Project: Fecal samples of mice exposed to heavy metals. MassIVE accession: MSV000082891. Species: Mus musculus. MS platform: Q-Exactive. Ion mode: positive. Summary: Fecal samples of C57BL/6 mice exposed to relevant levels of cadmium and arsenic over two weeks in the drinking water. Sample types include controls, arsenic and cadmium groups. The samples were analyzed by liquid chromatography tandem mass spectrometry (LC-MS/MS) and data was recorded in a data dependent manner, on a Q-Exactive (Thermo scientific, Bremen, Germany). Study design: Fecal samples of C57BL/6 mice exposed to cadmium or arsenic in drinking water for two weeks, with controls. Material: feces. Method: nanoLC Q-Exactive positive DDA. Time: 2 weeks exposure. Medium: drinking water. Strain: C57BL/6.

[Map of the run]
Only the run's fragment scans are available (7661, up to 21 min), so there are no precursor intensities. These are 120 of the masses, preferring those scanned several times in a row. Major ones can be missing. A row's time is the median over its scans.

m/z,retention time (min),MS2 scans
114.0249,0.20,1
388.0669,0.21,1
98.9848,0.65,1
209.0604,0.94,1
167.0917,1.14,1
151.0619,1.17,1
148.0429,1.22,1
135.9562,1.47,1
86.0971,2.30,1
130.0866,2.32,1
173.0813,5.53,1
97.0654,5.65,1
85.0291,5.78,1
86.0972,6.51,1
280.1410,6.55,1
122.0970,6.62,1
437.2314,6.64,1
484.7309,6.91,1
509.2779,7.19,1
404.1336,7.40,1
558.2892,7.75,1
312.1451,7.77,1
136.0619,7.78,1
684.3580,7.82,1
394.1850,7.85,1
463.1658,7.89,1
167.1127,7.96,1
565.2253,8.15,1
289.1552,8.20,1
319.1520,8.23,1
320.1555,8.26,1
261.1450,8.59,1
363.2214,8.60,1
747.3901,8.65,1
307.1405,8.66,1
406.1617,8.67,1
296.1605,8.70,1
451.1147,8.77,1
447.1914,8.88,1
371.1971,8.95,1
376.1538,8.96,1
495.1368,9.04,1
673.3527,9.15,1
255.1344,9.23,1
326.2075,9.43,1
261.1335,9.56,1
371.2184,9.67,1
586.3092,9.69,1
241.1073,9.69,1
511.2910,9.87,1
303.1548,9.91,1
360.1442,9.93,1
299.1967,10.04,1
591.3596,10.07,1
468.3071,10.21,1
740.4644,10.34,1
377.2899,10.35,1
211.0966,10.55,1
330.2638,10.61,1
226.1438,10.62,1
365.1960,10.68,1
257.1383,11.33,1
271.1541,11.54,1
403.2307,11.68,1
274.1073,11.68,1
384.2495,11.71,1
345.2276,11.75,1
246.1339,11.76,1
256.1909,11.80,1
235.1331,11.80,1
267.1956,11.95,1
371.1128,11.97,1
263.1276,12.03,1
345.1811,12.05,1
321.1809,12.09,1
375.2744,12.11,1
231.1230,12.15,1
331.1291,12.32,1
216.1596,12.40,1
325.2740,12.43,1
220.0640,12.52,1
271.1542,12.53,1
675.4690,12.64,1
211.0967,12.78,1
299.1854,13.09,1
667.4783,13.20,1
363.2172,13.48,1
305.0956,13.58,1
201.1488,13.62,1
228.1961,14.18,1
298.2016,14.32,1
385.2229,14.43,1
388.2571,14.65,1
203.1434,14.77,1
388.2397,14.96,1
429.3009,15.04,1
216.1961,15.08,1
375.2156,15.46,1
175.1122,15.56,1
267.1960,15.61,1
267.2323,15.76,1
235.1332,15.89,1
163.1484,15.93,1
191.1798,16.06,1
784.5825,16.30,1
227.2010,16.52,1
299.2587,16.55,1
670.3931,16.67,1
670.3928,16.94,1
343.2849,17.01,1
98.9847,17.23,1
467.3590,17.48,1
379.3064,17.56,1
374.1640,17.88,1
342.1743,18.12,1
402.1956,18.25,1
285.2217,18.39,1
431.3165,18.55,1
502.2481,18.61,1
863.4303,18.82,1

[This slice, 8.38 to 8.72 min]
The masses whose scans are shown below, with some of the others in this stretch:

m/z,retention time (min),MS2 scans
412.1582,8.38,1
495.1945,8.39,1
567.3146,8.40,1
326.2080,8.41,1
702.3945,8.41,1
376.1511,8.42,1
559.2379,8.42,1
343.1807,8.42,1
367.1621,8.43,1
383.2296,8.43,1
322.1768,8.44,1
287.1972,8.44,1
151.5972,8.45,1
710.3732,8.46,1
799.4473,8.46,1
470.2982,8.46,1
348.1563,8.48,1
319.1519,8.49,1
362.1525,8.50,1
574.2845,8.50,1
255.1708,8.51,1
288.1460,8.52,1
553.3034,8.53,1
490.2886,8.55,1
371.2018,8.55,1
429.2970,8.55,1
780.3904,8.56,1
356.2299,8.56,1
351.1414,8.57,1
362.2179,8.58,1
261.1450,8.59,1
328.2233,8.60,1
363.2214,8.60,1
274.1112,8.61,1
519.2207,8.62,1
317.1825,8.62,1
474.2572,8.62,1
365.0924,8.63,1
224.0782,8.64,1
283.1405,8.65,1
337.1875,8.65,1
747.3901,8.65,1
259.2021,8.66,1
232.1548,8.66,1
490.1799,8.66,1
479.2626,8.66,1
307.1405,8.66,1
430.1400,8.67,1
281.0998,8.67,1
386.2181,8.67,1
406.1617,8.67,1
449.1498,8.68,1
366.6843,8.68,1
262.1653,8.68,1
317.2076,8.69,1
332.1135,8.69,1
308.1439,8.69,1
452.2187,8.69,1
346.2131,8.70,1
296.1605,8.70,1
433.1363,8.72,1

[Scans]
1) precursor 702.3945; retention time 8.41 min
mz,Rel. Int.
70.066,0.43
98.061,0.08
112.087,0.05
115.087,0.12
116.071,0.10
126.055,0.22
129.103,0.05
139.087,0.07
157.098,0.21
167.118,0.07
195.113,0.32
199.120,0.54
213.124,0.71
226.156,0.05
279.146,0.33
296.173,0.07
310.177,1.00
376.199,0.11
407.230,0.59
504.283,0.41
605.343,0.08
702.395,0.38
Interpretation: Small ions: 116.071 C5H10NO2+, 115.087 C5H11N2O+, 112.087 C5H10N3+, 98.061 C5H8NO+, 70.066 C4H8N+. Ranked ion formulas (unconfirmed): C39H50F2N7O3+ 0.21.

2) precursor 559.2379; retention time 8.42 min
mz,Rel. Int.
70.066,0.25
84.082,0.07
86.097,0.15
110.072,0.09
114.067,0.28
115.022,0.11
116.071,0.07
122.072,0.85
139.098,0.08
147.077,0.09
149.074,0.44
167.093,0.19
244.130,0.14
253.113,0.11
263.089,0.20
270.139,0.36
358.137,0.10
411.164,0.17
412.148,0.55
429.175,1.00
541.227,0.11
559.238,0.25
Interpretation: Ion C23H39N6O6S2+, likely [M+H]+ of C23H38N6O6S2; structure open.
Ranked candidates for C23H38N6O6S2 [M+H]+:
CC(=C(CCO)SSCCNC(=O)CCNC(=O)C(O)C(C)(C)CO)N(C=O)Cc1cnc(C)nc1N (in silico): 0.10
not listed: 0.90
Fragment ions:
m/z 559.238 C23H39N6O6S2+ precursor
m/z 541.227 C23H37N6O5S2+
m/z 429.175 C17H29N6O3S2+
m/z 412.148 C17H26N5O3S2+
m/z 244.130 C10H18N3O4+
m/z 167.093 C7H11N4O+
m/z 147.077 C5H11N2O3+
m/z 139.098 C6H11N4+
m/z 122.072 C6H8N3+
m/z 115.022 C5H7OS+
m/z 114.067 C4H8N3O+
m/z 110.072 C5H8N3+
m/z 86.097 C5H12N+
m/z 84.082 C5H10N+
m/z 70.066 C4H8N+

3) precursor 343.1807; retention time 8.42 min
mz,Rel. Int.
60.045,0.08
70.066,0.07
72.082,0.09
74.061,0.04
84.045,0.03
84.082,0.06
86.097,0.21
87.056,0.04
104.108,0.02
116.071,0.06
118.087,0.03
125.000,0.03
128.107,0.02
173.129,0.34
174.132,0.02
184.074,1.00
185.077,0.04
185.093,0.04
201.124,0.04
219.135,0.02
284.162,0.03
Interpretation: Small ions: 116.071 C5H10NO2+, 86.097 C5H12N+, 84.082 C5H10N+, 72.082 C4H10N+, 70.066 C4H8N+, 60.045 C2H6NO+.

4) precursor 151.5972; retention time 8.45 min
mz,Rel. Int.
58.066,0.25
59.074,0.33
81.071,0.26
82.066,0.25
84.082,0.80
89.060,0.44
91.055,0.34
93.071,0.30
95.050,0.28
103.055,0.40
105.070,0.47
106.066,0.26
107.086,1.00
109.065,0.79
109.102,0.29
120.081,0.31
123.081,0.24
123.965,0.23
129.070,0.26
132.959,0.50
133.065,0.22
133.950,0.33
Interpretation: Not annotated.

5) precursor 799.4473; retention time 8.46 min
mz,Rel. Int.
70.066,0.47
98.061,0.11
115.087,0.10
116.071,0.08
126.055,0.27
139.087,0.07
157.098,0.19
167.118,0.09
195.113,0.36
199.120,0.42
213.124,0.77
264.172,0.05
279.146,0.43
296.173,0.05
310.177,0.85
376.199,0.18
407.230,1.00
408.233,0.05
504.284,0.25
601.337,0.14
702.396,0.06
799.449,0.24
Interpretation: Small ions: 116.071 C5H10NO2+, 115.087 C5H11N2O+, 98.061 C5H8NO+, 70.066 C4H8N+.

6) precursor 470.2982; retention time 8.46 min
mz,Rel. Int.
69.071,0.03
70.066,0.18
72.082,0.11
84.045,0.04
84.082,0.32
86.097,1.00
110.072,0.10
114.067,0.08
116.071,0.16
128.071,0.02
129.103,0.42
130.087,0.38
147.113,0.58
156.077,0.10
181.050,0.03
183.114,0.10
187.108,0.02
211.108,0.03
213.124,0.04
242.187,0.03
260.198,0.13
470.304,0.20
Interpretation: Ion formula probably C22H40N5O6+.
Fragment ions:
m/z 470.304 C22H40N5O6+ precursor
m/z 260.198 C12H26N3O3+
m/z 213.124 C10H17N2O3+
m/z 183.114 C9H15N2O2+
m/z 156.077 C6H10N3O2+
m/z 147.113 C6H15N2O2+
m/z 130.087 C6H12NO2+
m/z 129.103 C6H13N2O+
m/z 116.071 C5H10NO2+
m/z 114.067 C4H8N3O+
m/z 110.072 C5H8N3+
m/z 86.097 C5H12N+
m/z 84.082 C5H10N+
m/z 72.082 C4H10N+
m/z 70.066 C4H8N+

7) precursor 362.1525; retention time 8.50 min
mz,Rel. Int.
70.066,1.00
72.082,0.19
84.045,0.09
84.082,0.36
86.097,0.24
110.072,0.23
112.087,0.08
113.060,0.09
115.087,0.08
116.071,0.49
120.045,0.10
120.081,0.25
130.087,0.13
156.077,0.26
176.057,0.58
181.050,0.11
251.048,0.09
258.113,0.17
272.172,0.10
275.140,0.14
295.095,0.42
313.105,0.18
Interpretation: Small ions: 156.077 C6H10N3O2+, 130.087 C6H12NO2+, 120.081 C8H10N+, 116.071 C5H10NO2+, 115.087 C5H11N2O+, 113.060 C6H9O2+, 112.087 C5H10N3+, 86.097 C5H12N+, 84.082 C5H10N+, 84.045 C4H6NO+, 72.082 C4H10N+, 70.066 C4H8N+.

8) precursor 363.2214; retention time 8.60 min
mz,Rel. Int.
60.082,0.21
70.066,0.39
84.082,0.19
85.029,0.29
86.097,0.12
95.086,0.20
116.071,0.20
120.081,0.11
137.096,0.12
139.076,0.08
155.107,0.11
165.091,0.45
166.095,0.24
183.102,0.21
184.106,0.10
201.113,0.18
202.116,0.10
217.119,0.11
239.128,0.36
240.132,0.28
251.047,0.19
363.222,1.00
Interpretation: Likely the lipid CAR 10:1;O3 (C17H31NO7, [M+H]+). The selected precursor is its M+1 isotope peak.

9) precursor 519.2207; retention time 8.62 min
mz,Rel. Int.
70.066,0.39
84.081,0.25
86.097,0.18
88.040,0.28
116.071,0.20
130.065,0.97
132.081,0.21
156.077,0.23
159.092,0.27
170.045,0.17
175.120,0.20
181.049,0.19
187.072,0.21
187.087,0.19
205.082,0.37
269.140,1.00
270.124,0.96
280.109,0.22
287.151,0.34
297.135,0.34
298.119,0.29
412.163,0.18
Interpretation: Ion C23H31N6O8+, likely [M+H]+ of C23H30N6O8; structure open.
Ranked candidates for C23H30N6O8 [M+H]+:
CC(NC(=O)C(CC(=O)O)NC(=O)C(Cc1c[nH]c2ccccc12)NC(=O)C(N)CCC(N)=O)C(=O)O (in silico): 0.18
not listed: 0.82
Fragment ions:
m/z 412.163 C20H22N5O5+
m/z 280.109 C16H14N3O2+
m/z 270.124 C15H16N3O2+
m/z 205.082 C7H13N2O5+
m/z 187.087 C11H11N2O+
m/z 187.072 C7H11N2O4+
m/z 181.049 C7H7N3O3+•
m/z 175.120 C6H15N4O2+
m/z 170.045 C7H8NO4+
m/z 159.092 C10H11N2+
m/z 156.077 C6H10N3O2+
m/z 132.081 C9H10N+
m/z 130.065 C9H8N+
m/z 116.071 C5H10NO2+
m/z 88.040 C3H6NO2+
m/z 86.097 C5H12N+
m/z 84.081 C5H10N+
m/z 70.066 C4H8N+

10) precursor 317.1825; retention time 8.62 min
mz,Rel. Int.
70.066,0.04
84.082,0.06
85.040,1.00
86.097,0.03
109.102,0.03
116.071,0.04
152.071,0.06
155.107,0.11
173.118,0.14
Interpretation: Best formula C13H24N4O5 as [M+H]+; not identified further.
Fragment ions:
m/z 173.118 C9H17O3+
m/z 155.107 C9H15O2+
m/z 152.071 C8H10NO2+
m/z 85.040 C3H5N2O+
m/z 84.082 C5H10N+
m/z 70.066 C4H8N+

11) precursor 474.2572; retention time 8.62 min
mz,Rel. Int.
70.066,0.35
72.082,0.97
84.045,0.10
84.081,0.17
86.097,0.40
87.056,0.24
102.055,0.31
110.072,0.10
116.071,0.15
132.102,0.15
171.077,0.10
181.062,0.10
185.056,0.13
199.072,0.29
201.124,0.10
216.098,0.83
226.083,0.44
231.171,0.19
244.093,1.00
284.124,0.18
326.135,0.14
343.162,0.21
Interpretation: Ion C20H36N5O8+, likely [M+H]+ of C20H35N5O8; structure open.
Fragment ions:
m/z 343.162 C14H23N4O6+
m/z 326.135 C14H20N3O6+
m/z 284.124 C12H18N3O5+
m/z 244.093 C9H14N3O5+
m/z 231.171 C11H23N2O3+
m/z 226.083 C9H12N3O4+
m/z 216.098 C8H14N3O4+
m/z 201.124 C9H17N2O3+
m/z 199.072 C8H11N2O4+
m/z 185.056 C7H9N2O4+
m/z 181.062 C8H9N2O3+
m/z 171.077 C7H11N2O3+
m/z 132.102 C6H14NO2+
m/z 116.071 C5H10NO2+
m/z 110.072 C5H8N3+
m/z 102.055 C4H8NO2+
m/z 87.056 C3H7N2O+
m/z 86.097 C5H12N+
m/z 84.081 C5H10N+
m/z 84.045 C4H6NO+
m/z 72.082 C4H10N+
m/z 70.066 C4H8N+

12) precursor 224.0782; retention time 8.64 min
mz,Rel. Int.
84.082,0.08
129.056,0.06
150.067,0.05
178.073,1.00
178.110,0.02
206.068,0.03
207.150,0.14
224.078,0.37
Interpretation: Ion C8H10N5O3+, likely [M+H]+ of C8H9N5O3; structure open.
Ranked candidates for C8H9N5O3 [M+H]+:
2-[(6-oxo-1,7-dihydropurin-2-yl)amino]propanoic acid, CC(Nc1nc2nc[nH]c2c(=O)[nH]1)C(=O)O: 0.46
not listed: 0.54
Fragment ions:
m/z 224.078 C8H10N5O3+ precursor
m/z 178.073 C7H8N5O+
m/z 150.067 C7H8N3O+
m/z 84.082 C5H10N+

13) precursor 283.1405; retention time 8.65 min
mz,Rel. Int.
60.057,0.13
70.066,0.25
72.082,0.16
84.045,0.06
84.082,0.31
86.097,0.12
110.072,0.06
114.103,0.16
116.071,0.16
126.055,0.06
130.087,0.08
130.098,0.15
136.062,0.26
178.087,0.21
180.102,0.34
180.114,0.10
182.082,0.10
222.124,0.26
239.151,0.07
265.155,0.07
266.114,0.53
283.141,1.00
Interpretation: Ion formula probably C12H19N4O4+.
Fragment ions:
m/z 283.141 C12H19N4O4+ precursor
m/z 266.114 C12H16N3O4+
m/z 239.151 C11H19N4O2+
m/z 222.124 C11H16N3O2+
m/z 182.082 C9H12NO3+
m/z 180.114 C9H14N3O+
m/z 180.102 C10H14NO2+
m/z 178.087 C10H12NO2+
m/z 130.098 C5H12N3O+
m/z 130.087 C6H12NO2+
m/z 126.055 C6H8NO2+
m/z 116.071 C5H10NO2+
m/z 114.103 C5H12N3+
m/z 110.072 C5H8N3+
m/z 86.097 C5H12N+
m/z 84.082 C5H10N+
m/z 84.045 C4H6NO+
m/z 72.082 C4H10N+
m/z 70.066 C4H8N+

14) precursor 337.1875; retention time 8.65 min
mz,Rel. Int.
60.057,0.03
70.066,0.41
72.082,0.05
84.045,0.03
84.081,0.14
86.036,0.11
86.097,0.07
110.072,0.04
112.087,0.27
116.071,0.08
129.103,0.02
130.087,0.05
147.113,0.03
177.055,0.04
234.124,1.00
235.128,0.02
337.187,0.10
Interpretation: Ion C16H25N4O4+, likely [M+H]+ of C16H24N4O4; structure open.
Fragment ions:
m/z 337.187 C16H25N4O4+ precursor
m/z 234.124 C12H16N3O2+
m/z 177.055 C10H9O3+
m/z 130.087 C6H12NO2+
m/z 116.071 C5H10NO2+
m/z 112.087 C5H10N3+
m/z 86.097 C5H12N+
m/z 84.081 C5H10N+
m/z 72.082 C4H10N+
m/z 70.066 C4H8N+

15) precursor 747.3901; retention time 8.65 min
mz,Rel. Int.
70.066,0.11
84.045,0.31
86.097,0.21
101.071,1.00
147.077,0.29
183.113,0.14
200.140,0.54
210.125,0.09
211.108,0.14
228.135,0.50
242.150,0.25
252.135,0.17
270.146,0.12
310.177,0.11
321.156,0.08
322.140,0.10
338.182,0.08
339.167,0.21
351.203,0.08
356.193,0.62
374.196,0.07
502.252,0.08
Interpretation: Small ions: 147.077 C5H11N2O3+, 101.071 C4H9N2O+, 86.097 C5H12N+, 84.045 C4H6NO+, 70.066 C4H8N+.

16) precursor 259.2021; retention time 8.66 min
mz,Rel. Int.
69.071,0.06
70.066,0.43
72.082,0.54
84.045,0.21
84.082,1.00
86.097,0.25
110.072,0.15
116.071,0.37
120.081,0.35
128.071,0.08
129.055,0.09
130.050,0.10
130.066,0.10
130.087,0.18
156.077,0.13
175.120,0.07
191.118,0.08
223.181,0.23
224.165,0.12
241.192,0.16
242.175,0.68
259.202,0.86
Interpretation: Ion C13H27N2O3+, likely [M+H]+ of C13H26N2O3; structure open.
Ranked candidates for C13H26N2O3 [M+H]+:
NCCCCNC(=O)CCCCCCCC(=O)O (in silico): 0.15
not listed: 0.85
Fragment ions:
m/z 259.202 C13H27N2O3+ precursor
m/z 242.175 C13H24NO3+
m/z 241.192 C13H25N2O2+
m/z 224.165 C13H22NO2+
m/z 223.181 C13H23N2O+
m/z 130.087 C6H12NO2+
m/z 130.066 C9H8N+
m/z 130.050 C5H8NO3+
m/z 129.055 C6H9O3+
m/z 128.071 C6H10NO2+
m/z 120.081 C8H10N+
m/z 116.071 C5H10NO2+
m/z 86.097 C5H12N+
m/z 84.082 C5H10N+
m/z 84.045 C4H6NO+
m/z 72.082 C4H10N+
m/z 70.066 C4H8N+
m/z 69.071 C5H9+

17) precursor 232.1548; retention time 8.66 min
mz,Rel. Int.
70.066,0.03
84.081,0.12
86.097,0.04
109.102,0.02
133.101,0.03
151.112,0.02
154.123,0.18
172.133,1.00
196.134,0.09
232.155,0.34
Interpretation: Composition C11H22NO4+; not identified further.
Fragment ions:
m/z 232.155 C11H22NO4+ precursor
m/z 196.134 C11H18NO2+
m/z 172.133 C9H18NO2+
m/z 154.123 C9H16NO+
m/z 84.081 C5H10N+

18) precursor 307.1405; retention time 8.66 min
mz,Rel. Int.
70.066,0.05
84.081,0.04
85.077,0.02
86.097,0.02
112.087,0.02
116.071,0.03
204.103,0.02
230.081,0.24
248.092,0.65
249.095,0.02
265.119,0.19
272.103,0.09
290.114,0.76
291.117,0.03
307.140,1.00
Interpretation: C14H19N4O4+ fits the precursor's mass; [M+H]+ of C14H18N4O4. Structure not assigned.
Fragment ions:
m/z 307.140 C14H19N4O4+ precursor
m/z 290.114 C14H16N3O4+
m/z 272.103 C14H14N3O3+
m/z 265.119 C13H17N2O4+
m/z 84.081 C5H10N+
m/z 70.066 C4H8N+

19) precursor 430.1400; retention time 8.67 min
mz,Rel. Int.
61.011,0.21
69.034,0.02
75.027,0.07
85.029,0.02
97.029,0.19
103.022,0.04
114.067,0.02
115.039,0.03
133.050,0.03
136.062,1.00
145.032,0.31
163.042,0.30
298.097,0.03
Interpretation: Ion C16H24N5O7S+, likely [M+H]+ of C16H23N5O7S; structure open.
Ranked candidates for C16H23N5O7S [M+H]+:
CSCC1OC(n2cnc3c(NC4OC(CO)C(O)C4O)ncnc32)C(O)C1O (in silico): 0.20
not listed: 0.80
Fragment ions:
m/z 145.032 C6H9O2S+
m/z 97.029 C5H5O2+
m/z 75.027 C3H7S+
m/z 61.011 C2H5S+

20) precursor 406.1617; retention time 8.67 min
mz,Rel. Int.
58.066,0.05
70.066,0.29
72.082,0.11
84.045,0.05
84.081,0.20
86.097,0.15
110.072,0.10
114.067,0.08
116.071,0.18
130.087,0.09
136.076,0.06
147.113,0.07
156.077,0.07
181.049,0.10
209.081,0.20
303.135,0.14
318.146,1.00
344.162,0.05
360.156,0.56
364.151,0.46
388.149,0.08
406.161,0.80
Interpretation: Ion formula probably C19H24N3O7+.
Fragment ions:
m/z 406.161 C19H24N3O7+ precursor
m/z 364.151 C17H22N3O6+
m/z 360.156 C18H22N3O5+
m/z 344.162 C18H22N3O4+
m/z 318.146 C16H20N3O4+
m/z 303.135 C16H19N2O4+
m/z 209.081 C11H13O4+
m/z 181.049 C9H9O4+
m/z 156.077 C6H10N3O2+
m/z 147.113 C6H15N2O2+
m/z 136.076 C8H10NO+
m/z 130.087 C6H12NO2+
m/z 116.071 C5H10NO2+
m/z 114.067 C4H8N3O+
m/z 110.072 C5H8N3+
m/z 86.097 C5H12N+
m/z 84.081 C5H10N+
m/z 84.045 C4H6NO+
m/z 72.082 C4H10N+
m/z 70.066 C4H8N+
m/z 58.066 C3H8N+

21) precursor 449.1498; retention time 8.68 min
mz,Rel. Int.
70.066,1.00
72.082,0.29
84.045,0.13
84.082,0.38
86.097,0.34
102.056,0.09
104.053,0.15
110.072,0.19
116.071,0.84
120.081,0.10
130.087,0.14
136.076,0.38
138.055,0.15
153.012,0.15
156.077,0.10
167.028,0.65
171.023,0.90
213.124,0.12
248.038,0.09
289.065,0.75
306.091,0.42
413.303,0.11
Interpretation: Small ions: 156.077 C6H10N3O2+, 120.081 C8H10N+, 116.071 C5H10NO2+, 110.072 C5H8N3+, 102.056 C4H8NO2+, 86.097 C5H12N+, 84.082 C5H10N+, 84.045 C4H6NO+, 72.082 C4H10N+, 70.066 C4H8N+. Ranked ion formulas (unconfirmed): C20H25N4O6S+ 0.28.

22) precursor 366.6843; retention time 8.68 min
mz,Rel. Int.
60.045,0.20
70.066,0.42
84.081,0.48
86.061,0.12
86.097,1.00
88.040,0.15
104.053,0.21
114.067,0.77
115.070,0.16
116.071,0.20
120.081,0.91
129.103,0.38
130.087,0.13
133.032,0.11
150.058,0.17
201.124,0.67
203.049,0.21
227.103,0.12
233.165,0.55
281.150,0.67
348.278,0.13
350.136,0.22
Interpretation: Small ions: 120.081 C8H10N+, 116.071 C5H10NO2+, 114.067 C4H8N3O+, 88.040 C3H6NO2+, 86.097 C5H12N+, 86.061 C4H8NO+, 84.081 C5H10N+, 70.066 C4H8N+, 60.045 C2H6NO+.

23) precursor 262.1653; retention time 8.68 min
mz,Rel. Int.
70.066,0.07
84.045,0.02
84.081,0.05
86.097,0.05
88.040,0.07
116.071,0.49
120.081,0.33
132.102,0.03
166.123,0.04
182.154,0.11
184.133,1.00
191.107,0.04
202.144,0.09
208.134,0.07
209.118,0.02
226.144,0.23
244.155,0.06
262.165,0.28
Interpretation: Ion C12H24NO5+, likely [M+H]+ of C12H23NO5; structure open.
Fragment ions:
m/z 262.165 C12H24NO5+ precursor
m/z 244.155 C12H22NO4+
m/z 226.144 C12H20NO3+
m/z 208.134 C12H18NO2+
m/z 202.144 C10H20NO3+
m/z 191.107 C12H15O2+
m/z 184.133 C10H18NO2+
m/z 182.154 C11H20NO+
m/z 120.081 C8H10N+
m/z 116.071 C5H10NO2+
m/z 88.040 C3H6NO2+
m/z 86.097 C5H12N+
m/z 84.081 C5H10N+
m/z 70.066 C4H8N+

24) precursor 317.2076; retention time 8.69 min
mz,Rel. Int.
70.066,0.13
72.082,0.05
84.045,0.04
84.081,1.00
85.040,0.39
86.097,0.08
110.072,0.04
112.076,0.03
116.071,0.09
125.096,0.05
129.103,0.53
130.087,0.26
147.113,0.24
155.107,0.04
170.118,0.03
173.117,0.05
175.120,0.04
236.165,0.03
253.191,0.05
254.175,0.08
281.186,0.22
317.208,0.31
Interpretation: Ion C15H29N2O5+, likely [M+H]+ of C15H28N2O5; structure open.
Ranked candidates for C15H28N2O5 [M+H]+:
9-[[(1S)-5-amino-1-carboxypentyl]amino]-9-oxononanoic acid, NCCCCC(NC(=O)CCCCCCCC(=O)O)C(=O)O (in silico): 0.13
9-[[(5S)-5-amino-5-carboxypentyl]amino]-9-oxononanoic acid, NC(CCCCNC(=O)CCCCCCCC(=O)O)C(=O)O: 0.08
not listed: 0.79
Fragment ions:
m/z 317.208 C15H29N2O5+ precursor
m/z 281.186 C15H25N2O3+
m/z 254.175 C14H24NO3+
m/z 253.191 C14H25N2O2+
m/z 173.117 C9H17O3+
m/z 155.107 C9H15O2+
m/z 147.113 C6H15N2O2+
m/z 130.087 C6H12NO2+
m/z 129.103 C6H13N2O+
m/z 125.096 C8H13O+
m/z 116.071 C5H10NO2+
m/z 86.097 C5H12N+
m/z 85.040 C3H5N2O+
m/z 84.081 C5H10N+
m/z 72.082 C4H10N+
m/z 70.066 C4H8N+

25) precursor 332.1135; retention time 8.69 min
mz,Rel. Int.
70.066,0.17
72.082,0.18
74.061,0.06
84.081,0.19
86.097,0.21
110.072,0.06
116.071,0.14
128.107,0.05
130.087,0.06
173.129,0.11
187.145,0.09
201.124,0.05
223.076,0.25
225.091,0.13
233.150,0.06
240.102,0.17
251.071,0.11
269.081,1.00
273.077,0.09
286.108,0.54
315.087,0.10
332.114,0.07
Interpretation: Ion C17H18NO6+, likely [M+H]+ of C17H17NO6; structure open. Class: Carboxylic acids and derivatives.
Ranked candidates for C17H17NO6 [M+H]+:
NC(Cc1ccc(O)c(-c2cc(CC(=O)O)ccc2O)c1)C(=O)O (in silico): 0.15
not listed: 0.85
Fragment ions:
m/z 332.114 C17H18NO6+ precursor
m/z 315.087 C17H15O6+
m/z 286.108 C16H16NO4+
m/z 273.077 C15H13O5+
m/z 269.081 C16H13O4+
m/z 251.071 C16H11O3+
m/z 240.102 C15H14NO2+
m/z 225.091 C15H13O2+
m/z 223.076 C15H11O2+
m/z 130.087 C6H12NO2+
m/z 116.071 C5H10NO2+
m/z 86.097 C5H12N+
m/z 84.081 C5H10N+
m/z 74.061 C3H8NO+
m/z 72.082 C4H10N+
m/z 70.066 C4H8N+

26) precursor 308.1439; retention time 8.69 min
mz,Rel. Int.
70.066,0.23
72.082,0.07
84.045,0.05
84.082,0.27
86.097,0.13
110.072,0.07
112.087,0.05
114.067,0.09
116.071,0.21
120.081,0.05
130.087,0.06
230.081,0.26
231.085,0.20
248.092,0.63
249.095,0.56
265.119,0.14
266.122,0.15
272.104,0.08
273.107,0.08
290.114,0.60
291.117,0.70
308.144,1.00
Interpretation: Precursor loses NH3 to 291.117, H2O + NH3 to 273.107. Small ions: 120.081 C8H10N+, 116.071 C5H10NO2+, 114.067 C4H8N3O+, 112.087 C5H10N3+, 110.072 C5H8N3+, 86.097 C5H12N+, 84.082 C5H10N+, 84.045 C4H6NO+, 72.082 C4H10N+, 70.066 C4H8N+.

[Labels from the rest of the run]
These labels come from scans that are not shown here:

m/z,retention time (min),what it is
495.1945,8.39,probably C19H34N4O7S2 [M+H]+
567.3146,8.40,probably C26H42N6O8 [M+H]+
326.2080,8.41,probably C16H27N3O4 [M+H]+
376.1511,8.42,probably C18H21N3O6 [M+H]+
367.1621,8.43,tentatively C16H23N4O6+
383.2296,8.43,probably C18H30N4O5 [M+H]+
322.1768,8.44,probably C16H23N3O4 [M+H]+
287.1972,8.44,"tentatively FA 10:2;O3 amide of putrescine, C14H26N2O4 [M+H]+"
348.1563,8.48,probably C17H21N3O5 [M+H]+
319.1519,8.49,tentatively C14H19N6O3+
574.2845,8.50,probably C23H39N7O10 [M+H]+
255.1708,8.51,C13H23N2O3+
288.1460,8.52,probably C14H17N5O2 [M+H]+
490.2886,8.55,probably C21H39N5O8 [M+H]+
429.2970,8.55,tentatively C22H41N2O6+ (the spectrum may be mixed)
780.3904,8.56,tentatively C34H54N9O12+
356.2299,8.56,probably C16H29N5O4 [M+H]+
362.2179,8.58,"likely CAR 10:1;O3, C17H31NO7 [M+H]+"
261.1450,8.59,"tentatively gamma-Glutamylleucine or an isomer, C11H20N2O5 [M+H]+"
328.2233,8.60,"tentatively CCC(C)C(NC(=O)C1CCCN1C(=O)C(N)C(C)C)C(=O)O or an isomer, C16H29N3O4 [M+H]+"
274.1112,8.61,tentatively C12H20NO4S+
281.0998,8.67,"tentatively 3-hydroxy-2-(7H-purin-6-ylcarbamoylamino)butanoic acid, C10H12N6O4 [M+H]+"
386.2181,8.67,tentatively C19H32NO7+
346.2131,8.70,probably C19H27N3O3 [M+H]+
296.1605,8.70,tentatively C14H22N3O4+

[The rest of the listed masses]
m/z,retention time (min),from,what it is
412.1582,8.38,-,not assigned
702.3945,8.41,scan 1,not assigned
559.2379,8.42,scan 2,probably C23H38N6O6S2 [M+H]+
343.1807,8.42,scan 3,not assigned
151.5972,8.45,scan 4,not assigned
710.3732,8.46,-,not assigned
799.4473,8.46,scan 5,not assigned
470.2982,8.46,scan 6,tentatively C22H40N5O6+
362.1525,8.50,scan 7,not assigned
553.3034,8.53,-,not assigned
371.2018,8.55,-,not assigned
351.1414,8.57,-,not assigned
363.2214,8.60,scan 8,perhaps an isotope peak of C17H32NO7+
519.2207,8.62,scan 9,probably C23H30N6O8 [M+H]+
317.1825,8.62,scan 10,probably C13H24N4O5 [M+H]+
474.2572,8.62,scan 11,probably C20H35N5O8 [M+H]+
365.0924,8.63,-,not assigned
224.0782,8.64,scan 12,probably C8H9N5O3 [M+H]+
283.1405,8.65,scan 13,tentatively C12H19N4O4+
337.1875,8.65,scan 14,probably C16H24N4O4 [M+H]+
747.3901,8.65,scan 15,not assigned
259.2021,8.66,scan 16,probably C13H26N2O3 [M+H]+
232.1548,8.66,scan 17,C11H22NO4+
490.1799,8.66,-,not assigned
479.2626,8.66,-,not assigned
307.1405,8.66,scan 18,probably C14H18N4O4 [M+H]+
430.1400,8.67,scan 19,probably C16H23N5O7S [M+H]+
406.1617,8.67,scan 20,tentatively C19H24N3O7+
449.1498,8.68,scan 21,not assigned
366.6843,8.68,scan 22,not assigned
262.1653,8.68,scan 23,probably C12H23NO5 [M+H]+
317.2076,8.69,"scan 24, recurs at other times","probably C15H28N2O5 [M+H]+ (perhaps background, or a peak's tail)"
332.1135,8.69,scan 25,probably C17H17NO6 [M+H]+
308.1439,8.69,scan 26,not assigned
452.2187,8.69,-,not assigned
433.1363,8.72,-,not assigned